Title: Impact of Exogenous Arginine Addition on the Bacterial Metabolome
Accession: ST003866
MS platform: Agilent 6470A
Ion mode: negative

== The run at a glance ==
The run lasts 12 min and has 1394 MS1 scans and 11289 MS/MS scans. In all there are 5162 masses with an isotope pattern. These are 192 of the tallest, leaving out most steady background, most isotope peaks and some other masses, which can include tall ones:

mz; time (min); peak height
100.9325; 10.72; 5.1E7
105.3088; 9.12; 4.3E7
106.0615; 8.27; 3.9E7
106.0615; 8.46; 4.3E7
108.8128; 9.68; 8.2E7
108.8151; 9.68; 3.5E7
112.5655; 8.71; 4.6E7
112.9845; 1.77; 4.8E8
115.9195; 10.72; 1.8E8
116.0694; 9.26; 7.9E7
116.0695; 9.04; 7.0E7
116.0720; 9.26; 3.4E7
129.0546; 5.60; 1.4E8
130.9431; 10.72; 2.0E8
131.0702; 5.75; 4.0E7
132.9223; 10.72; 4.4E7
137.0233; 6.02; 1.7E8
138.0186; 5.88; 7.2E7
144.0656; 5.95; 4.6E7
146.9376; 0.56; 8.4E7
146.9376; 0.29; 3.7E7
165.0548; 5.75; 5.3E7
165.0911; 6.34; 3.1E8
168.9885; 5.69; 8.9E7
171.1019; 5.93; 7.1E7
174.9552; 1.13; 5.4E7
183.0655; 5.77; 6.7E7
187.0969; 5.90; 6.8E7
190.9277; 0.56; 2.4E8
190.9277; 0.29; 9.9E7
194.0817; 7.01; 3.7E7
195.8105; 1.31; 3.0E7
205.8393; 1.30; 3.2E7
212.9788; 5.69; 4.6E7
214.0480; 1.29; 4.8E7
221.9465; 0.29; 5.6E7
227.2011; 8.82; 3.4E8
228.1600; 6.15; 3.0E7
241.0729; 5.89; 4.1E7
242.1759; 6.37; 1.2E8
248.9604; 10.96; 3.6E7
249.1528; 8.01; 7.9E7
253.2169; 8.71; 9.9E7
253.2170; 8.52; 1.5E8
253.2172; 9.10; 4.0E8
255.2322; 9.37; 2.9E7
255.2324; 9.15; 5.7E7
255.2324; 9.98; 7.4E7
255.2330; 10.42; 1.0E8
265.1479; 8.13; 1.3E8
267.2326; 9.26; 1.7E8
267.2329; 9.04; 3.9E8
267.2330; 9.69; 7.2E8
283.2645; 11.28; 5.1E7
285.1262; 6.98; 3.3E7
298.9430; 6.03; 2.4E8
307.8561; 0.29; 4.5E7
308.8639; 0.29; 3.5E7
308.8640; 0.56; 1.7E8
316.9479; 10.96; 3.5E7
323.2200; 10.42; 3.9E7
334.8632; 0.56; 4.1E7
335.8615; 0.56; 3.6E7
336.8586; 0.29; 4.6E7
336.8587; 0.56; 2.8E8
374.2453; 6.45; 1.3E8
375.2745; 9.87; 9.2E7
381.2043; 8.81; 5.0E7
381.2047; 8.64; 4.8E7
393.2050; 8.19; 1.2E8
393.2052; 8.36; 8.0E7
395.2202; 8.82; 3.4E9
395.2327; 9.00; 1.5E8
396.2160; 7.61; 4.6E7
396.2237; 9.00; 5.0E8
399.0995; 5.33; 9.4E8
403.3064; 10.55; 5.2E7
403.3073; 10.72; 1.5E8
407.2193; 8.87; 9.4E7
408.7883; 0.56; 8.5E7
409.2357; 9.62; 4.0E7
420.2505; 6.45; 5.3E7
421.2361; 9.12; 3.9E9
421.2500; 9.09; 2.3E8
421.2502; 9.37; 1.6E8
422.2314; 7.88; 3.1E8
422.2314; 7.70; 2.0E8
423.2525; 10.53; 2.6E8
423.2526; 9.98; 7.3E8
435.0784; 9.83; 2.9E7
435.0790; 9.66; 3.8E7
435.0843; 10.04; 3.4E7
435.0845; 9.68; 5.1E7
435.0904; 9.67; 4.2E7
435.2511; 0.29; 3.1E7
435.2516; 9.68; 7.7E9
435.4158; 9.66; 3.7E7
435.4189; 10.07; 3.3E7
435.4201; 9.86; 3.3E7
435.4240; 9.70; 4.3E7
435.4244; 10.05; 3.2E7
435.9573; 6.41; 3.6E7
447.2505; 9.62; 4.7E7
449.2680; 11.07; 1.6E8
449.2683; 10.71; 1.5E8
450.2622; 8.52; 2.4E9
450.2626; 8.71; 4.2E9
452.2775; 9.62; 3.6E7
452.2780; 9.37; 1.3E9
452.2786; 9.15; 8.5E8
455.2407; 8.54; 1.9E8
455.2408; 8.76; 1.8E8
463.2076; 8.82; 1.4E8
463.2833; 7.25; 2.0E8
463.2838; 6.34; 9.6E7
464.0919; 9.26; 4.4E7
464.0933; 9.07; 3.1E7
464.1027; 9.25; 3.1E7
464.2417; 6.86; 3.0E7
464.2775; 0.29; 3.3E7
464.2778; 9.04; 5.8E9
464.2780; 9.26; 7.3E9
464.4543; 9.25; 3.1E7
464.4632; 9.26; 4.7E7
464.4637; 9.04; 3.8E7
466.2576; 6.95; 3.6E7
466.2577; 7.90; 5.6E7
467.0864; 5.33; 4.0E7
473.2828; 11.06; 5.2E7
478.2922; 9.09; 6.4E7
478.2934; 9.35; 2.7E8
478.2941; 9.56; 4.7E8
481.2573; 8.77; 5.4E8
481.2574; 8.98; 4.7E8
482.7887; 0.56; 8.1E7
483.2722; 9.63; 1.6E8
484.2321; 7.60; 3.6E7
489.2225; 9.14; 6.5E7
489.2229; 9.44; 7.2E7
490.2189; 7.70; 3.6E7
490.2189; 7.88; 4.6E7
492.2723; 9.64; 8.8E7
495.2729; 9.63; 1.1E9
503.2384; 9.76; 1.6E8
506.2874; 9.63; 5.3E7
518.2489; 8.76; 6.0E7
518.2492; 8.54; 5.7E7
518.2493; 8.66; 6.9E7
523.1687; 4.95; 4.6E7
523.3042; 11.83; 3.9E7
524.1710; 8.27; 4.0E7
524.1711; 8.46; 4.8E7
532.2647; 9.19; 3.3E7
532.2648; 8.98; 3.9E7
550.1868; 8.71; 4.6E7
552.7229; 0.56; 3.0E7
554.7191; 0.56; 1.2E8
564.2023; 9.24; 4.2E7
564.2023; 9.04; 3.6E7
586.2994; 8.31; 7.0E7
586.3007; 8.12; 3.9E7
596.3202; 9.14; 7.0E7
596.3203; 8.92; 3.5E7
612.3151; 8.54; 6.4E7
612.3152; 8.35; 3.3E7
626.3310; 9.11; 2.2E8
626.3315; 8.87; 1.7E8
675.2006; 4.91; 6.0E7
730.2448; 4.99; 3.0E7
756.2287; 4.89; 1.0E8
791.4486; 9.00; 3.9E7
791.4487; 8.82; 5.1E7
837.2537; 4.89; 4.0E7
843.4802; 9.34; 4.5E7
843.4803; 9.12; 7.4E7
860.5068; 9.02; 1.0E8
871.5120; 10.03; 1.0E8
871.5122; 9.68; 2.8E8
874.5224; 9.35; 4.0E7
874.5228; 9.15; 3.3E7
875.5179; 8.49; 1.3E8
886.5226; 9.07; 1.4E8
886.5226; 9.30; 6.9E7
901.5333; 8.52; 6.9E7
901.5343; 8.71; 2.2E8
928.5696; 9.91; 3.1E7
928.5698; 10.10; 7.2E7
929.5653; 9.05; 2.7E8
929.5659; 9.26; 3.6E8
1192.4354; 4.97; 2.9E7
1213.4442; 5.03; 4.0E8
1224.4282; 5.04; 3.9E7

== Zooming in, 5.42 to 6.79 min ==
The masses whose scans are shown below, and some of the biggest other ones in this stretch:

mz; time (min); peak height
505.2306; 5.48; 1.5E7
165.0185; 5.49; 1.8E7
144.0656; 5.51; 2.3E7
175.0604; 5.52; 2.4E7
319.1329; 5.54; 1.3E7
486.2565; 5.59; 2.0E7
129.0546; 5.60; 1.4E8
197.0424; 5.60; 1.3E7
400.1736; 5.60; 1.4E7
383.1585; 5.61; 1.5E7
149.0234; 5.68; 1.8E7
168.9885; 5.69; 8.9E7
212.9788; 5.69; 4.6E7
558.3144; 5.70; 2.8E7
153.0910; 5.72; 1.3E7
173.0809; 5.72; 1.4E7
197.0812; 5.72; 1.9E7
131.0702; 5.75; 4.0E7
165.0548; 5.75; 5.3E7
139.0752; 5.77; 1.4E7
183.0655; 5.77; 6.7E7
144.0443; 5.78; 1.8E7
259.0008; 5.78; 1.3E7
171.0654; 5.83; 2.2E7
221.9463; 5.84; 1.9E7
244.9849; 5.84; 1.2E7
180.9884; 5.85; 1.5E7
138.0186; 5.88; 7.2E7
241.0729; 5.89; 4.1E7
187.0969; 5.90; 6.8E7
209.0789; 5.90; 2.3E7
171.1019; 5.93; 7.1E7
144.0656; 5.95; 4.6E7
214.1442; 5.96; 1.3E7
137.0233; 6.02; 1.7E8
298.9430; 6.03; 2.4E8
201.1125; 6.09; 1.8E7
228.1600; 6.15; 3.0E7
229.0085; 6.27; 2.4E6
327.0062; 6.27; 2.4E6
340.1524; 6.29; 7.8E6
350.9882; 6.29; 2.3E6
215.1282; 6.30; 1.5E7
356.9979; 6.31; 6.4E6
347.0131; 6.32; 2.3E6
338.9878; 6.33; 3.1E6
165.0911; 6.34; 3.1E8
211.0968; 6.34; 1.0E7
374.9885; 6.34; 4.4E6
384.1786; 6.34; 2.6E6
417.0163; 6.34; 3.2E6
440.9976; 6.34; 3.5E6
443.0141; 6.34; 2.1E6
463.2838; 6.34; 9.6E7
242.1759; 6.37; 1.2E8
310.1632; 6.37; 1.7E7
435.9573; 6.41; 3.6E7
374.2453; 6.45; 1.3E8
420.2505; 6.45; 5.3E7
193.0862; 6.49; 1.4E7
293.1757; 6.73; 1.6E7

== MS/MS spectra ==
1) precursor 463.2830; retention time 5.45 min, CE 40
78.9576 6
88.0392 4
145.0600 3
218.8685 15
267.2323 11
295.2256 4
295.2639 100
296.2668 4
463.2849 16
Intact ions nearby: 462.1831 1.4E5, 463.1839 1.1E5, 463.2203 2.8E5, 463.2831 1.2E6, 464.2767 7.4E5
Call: Ion C23H44O7P-, likely [M-H]- of C23H45O7P; structure open. (p = 0.90). Likely class: Glycerophospholipids.
Fragment ions:
78.9576 = O3P-
267.2323 = C17H31O2-
295.2639 = C19H35O2-
463.2849 = C23H44O7P- precursor

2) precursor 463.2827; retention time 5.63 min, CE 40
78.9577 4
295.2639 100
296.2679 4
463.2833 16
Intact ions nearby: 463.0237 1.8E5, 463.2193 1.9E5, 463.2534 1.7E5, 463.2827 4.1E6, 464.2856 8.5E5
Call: Ion C23H44O7P-, likely [M-H]- of C23H45O7P; structure open. (p = 0.94). Likely class: Glycerophospholipids.
Fragment ions:
295.2639 = C19H35O2-
463.2833 = C23H44O7P- precursor

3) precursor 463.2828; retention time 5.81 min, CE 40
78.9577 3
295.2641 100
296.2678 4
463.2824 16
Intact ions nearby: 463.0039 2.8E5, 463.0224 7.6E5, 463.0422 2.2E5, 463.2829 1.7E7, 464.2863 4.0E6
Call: Ion C23H44O7P-, likely [M-H]- of C23H45O7P; structure open. (p = 0.94). Likely class: Glycerophospholipids.
Fragment ions:
295.2641 = C19H35O2-
463.2824 = C23H44O7P- precursor

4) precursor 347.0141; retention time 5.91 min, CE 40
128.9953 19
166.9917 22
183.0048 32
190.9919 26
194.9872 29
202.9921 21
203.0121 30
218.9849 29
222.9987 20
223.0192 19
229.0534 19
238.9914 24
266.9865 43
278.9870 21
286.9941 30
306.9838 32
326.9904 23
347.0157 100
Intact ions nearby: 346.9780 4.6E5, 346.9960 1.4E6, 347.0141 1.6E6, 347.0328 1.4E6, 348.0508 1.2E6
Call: Reads as metal adduct ion. This scan alone may not settle the call. (p = 0.69) The spectrum may be mixed.

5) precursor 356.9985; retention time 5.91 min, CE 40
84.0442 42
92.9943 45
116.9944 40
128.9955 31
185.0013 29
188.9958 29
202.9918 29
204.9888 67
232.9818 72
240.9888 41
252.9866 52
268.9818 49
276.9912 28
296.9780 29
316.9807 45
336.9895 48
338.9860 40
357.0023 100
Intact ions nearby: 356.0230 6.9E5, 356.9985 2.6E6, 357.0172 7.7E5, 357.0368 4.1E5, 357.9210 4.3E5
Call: Precursor loses H2O to 338.9860, HF to 336.9895, C2H4O2 to 296.9780.

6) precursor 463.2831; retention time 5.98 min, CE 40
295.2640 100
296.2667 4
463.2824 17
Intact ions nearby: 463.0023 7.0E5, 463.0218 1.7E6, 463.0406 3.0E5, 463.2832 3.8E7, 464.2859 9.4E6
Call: Ion C23H44O7P-, likely [M-H]- of C23H45O7P; structure open. (p = 0.94). Likely class: Glycerophospholipids.
Fragment ions:
295.2640 = C19H35O2-
463.2824 = C23H44O7P- precursor

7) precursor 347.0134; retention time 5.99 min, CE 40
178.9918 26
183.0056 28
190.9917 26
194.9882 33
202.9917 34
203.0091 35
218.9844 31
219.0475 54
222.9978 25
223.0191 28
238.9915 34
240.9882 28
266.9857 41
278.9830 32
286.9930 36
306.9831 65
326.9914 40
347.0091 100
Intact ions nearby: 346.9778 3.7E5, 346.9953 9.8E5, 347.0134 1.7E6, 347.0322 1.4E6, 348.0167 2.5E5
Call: Reads as metal adduct ion. (p = 0.71) The spectrum may be mixed.

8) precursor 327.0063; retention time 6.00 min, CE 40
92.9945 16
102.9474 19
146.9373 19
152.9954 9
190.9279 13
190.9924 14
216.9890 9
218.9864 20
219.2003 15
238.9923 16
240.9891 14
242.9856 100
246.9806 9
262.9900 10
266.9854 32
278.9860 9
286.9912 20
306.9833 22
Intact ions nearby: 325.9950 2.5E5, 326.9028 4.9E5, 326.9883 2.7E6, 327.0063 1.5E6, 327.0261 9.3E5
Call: Reads as metal adduct ion. (p = 0.61) The spectrum may be mixed.

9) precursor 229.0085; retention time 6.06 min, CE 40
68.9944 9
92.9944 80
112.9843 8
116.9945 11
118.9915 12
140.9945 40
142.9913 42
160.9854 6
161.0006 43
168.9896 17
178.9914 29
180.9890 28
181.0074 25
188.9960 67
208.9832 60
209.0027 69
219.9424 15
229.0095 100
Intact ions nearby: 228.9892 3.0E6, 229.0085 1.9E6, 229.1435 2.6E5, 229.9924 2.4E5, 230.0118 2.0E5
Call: Tentative composition C7H5N2O7-. This ion alone may not settle the call. The spectrum may be mixed.

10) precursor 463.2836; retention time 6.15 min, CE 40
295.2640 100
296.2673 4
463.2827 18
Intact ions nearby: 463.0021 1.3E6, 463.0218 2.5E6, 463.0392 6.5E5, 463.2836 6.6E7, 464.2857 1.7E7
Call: Ion C23H44O7P-, likely [M-H]- of C23H45O7P; structure open. (p = 0.94). Likely class: Glycerophospholipids.
Fragment ions:
295.2640 = C19H35O2-
463.2827 = C23H44O7P- precursor

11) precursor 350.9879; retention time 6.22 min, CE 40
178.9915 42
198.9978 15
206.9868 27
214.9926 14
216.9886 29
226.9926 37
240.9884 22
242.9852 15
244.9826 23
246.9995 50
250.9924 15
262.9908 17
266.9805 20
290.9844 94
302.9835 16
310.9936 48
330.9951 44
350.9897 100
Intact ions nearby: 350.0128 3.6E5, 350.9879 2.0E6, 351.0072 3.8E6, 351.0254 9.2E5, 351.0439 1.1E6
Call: Unassigned. The spectrum may be mixed.

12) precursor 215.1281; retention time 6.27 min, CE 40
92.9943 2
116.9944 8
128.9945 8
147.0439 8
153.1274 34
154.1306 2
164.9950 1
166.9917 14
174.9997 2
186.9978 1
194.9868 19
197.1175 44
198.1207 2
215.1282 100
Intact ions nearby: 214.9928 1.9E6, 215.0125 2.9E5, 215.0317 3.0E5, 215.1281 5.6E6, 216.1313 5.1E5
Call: Ion C11H19O4-, likely [M-H]- of C11H20O4; structure open. (p = 0.99). Likely class: Fatty Acyls.
Fragment ions:
153.1274 = C10H17O- loss of CH2O3
197.1175 = C11H17O3- loss of H2O
215.1282 = C11H19O4- precursor
Candidates for C11H20O4 [M-H]-, with the chance of each:
29% Undecanedioic acid, O=C(O)CCCCCCCCCC(=O)O
71% not listed

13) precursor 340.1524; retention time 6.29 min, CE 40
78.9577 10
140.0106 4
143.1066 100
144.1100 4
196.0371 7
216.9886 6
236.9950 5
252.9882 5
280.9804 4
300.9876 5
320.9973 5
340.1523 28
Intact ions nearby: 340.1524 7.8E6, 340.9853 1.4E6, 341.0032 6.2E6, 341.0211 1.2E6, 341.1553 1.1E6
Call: [M-H]- of LPE 8:0, C13H28NO7P. (p = 0.93).
Fragment ions:
78.9577 = O3P-
143.1066 = C8H15O2-
196.0371 = C5H11NO5P-
340.1523 = C13H27NO7P- precursor

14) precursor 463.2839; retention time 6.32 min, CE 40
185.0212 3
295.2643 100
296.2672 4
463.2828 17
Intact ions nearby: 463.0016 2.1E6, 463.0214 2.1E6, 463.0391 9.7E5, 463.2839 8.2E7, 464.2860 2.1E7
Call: Ion C23H44O7P-, likely [M-H]- of C23H45O7P; structure open. (p = 0.94). Likely class: Glycerophospholipids.
Fragment ions:
295.2643 = C19H35O2-
463.2828 = C23H44O7P- precursor

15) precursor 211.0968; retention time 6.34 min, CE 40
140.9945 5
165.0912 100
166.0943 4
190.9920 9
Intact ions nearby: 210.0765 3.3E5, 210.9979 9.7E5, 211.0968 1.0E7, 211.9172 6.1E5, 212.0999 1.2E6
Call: Composition C11H15O4-; not identified further. (p = 0.97).
Fragment ions:
165.0912 = C10H13O2- loss of CH2O2

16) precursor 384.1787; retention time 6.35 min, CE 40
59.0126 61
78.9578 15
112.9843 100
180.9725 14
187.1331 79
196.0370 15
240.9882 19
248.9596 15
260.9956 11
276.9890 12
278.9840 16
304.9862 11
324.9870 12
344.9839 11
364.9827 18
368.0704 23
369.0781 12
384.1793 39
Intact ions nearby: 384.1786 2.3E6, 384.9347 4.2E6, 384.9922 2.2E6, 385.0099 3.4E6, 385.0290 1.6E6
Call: Composition C15H31NO8P-; not identified further.

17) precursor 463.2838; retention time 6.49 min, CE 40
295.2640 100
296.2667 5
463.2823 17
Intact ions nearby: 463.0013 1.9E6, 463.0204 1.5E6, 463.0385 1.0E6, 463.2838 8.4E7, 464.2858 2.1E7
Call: Ion C23H44O7P-, likely [M-H]- of C23H45O7P; structure open. (p = 0.94). Likely class: Glycerophospholipids.
Fragment ions:
295.2640 = C19H35O2-
463.2823 = C23H44O7P- precursor

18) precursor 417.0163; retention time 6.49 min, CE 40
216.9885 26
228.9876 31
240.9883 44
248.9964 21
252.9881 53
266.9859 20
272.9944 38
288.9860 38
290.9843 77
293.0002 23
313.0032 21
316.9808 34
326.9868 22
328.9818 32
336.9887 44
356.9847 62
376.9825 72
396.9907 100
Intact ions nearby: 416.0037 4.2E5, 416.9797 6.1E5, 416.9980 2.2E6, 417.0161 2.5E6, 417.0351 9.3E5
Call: Tentative formulas, best first: C13H13N4O8S2-, score 0.17. The spectrum may be mixed.

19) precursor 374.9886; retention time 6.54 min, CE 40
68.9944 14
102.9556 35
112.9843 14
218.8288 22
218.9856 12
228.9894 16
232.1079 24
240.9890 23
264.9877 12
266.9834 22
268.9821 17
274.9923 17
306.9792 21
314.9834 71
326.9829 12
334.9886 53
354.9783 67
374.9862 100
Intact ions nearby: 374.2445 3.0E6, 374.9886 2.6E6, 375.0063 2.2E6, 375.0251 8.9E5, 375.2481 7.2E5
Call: Unassigned. The spectrum may be mixed.

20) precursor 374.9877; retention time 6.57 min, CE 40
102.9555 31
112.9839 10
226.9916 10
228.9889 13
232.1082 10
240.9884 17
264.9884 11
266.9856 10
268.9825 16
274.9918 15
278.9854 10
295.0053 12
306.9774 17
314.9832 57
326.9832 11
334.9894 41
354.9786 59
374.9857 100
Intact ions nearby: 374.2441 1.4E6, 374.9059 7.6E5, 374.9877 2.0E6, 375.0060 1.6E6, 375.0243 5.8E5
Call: Precursor loses HF to 354.9786. The spectrum may be mixed.

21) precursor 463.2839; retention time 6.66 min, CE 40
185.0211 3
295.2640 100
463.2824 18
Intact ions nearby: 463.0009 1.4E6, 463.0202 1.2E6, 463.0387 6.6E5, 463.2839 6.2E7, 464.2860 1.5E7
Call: Ion C23H44O7P-, likely [M-H]- of C23H45O7P; structure open. (p = 0.94). Likely class: Glycerophospholipids.
Fragment ions:
295.2640 = C19H35O2-
463.2824 = C23H44O7P- precursor

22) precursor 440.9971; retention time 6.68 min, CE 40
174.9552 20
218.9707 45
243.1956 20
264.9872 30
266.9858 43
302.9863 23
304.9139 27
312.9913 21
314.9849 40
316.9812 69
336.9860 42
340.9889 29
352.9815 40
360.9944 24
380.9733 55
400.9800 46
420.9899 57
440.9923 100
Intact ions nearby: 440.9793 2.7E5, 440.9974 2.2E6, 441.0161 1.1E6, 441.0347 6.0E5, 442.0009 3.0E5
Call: Precursor loses HF to 420.9899, C2H4O2 to 380.9733. The spectrum may be mixed.

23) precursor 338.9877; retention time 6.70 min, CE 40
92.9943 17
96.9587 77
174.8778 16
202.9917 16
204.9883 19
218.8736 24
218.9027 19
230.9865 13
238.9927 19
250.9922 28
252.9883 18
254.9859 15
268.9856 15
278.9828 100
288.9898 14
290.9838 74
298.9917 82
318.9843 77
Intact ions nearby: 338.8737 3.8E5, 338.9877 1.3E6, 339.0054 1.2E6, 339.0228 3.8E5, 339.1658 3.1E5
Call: Precursor loses CH4S to 290.9838. The spectrum may be mixed.

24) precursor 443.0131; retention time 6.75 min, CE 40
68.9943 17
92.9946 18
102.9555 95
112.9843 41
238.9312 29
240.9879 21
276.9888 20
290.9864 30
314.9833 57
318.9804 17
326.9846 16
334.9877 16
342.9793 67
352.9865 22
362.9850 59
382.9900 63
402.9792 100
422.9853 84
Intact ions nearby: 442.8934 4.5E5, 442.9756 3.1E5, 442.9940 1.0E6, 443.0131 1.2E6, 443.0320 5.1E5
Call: Precursor loses C2H4O2 to 382.9900. The spectrum may be mixed.

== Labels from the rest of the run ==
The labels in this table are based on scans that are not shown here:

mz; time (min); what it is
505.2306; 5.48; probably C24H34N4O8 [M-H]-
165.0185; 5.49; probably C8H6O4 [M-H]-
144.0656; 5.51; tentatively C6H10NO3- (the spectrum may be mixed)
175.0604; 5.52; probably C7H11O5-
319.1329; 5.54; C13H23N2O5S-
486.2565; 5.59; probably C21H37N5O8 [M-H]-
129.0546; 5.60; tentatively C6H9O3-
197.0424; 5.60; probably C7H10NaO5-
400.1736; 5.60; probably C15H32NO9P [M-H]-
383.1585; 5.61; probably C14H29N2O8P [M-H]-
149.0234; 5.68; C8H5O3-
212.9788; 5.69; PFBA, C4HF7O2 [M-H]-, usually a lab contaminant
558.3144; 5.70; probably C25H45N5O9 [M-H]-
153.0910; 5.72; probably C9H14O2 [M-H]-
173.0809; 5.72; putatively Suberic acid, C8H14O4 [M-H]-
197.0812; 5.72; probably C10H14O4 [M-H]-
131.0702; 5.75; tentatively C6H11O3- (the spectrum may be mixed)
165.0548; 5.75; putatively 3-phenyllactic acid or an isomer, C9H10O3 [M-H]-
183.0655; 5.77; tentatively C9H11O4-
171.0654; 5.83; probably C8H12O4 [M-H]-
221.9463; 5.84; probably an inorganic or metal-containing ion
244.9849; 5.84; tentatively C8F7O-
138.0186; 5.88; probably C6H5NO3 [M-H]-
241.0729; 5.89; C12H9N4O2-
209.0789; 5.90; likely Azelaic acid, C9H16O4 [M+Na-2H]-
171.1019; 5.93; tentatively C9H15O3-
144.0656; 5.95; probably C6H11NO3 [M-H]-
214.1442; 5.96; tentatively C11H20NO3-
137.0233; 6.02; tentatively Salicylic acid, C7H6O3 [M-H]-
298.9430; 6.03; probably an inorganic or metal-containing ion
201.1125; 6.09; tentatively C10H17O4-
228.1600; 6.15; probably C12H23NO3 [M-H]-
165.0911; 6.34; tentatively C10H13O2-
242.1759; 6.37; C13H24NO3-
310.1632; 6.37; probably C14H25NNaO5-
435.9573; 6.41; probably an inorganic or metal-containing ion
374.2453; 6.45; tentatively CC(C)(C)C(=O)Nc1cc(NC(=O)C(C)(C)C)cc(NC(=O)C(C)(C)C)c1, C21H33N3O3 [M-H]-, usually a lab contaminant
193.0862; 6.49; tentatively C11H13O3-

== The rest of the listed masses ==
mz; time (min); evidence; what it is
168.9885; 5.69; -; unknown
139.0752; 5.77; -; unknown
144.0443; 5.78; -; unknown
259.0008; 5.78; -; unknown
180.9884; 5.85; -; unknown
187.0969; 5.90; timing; probably [M-H]- of the molecule that gives 209.0789 (likely Azelaic acid)
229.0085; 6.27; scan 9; tentatively C7H5N2O7- (the spectrum may be mixed)
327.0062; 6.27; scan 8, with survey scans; probably an isotope peak of 325.0088
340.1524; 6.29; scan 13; LPE 8:0, C13H28NO7P [M-H]-, often an added standard
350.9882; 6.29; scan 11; unknown
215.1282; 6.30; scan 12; probably C11H20O4 [M-H]-
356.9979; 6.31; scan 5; unknown
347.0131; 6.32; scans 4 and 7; probably a metal adduct ion
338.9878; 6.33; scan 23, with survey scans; probably an isotope peak of 336.9919
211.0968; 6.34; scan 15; C11H15O4-
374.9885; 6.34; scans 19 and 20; unknown
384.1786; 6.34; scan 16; probably C15H31NO8P-
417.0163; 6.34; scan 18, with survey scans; probably an isotope peak of 415.0202
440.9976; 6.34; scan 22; unknown
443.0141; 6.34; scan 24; unknown
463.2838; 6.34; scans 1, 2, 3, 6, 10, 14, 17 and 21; probably C23H45O7P [M-H]-
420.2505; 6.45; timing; probably [M+HCOO]- of the molecule that gives 374.2453 (C21H33N3O3), usually a lab contaminant
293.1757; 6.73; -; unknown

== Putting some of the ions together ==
- At 5.90 min, 2 masses probably come from one molecule, likely Azelaic acid (C9H16O4): 209.0789 [M+Na-2H]- and 187.0969 [M-H]-.
- At 6.45 min, 2 masses probably come from one molecule, tentatively CC(C)(C)C(=O)Nc1cc(NC(=O)C(C)(C)C)cc(NC(=O)C(C)(C)C)c1 (C21H33N3O3), usually a lab contaminant: 374.2453 [M-H]- and 420.2505 [M+HCOO]-.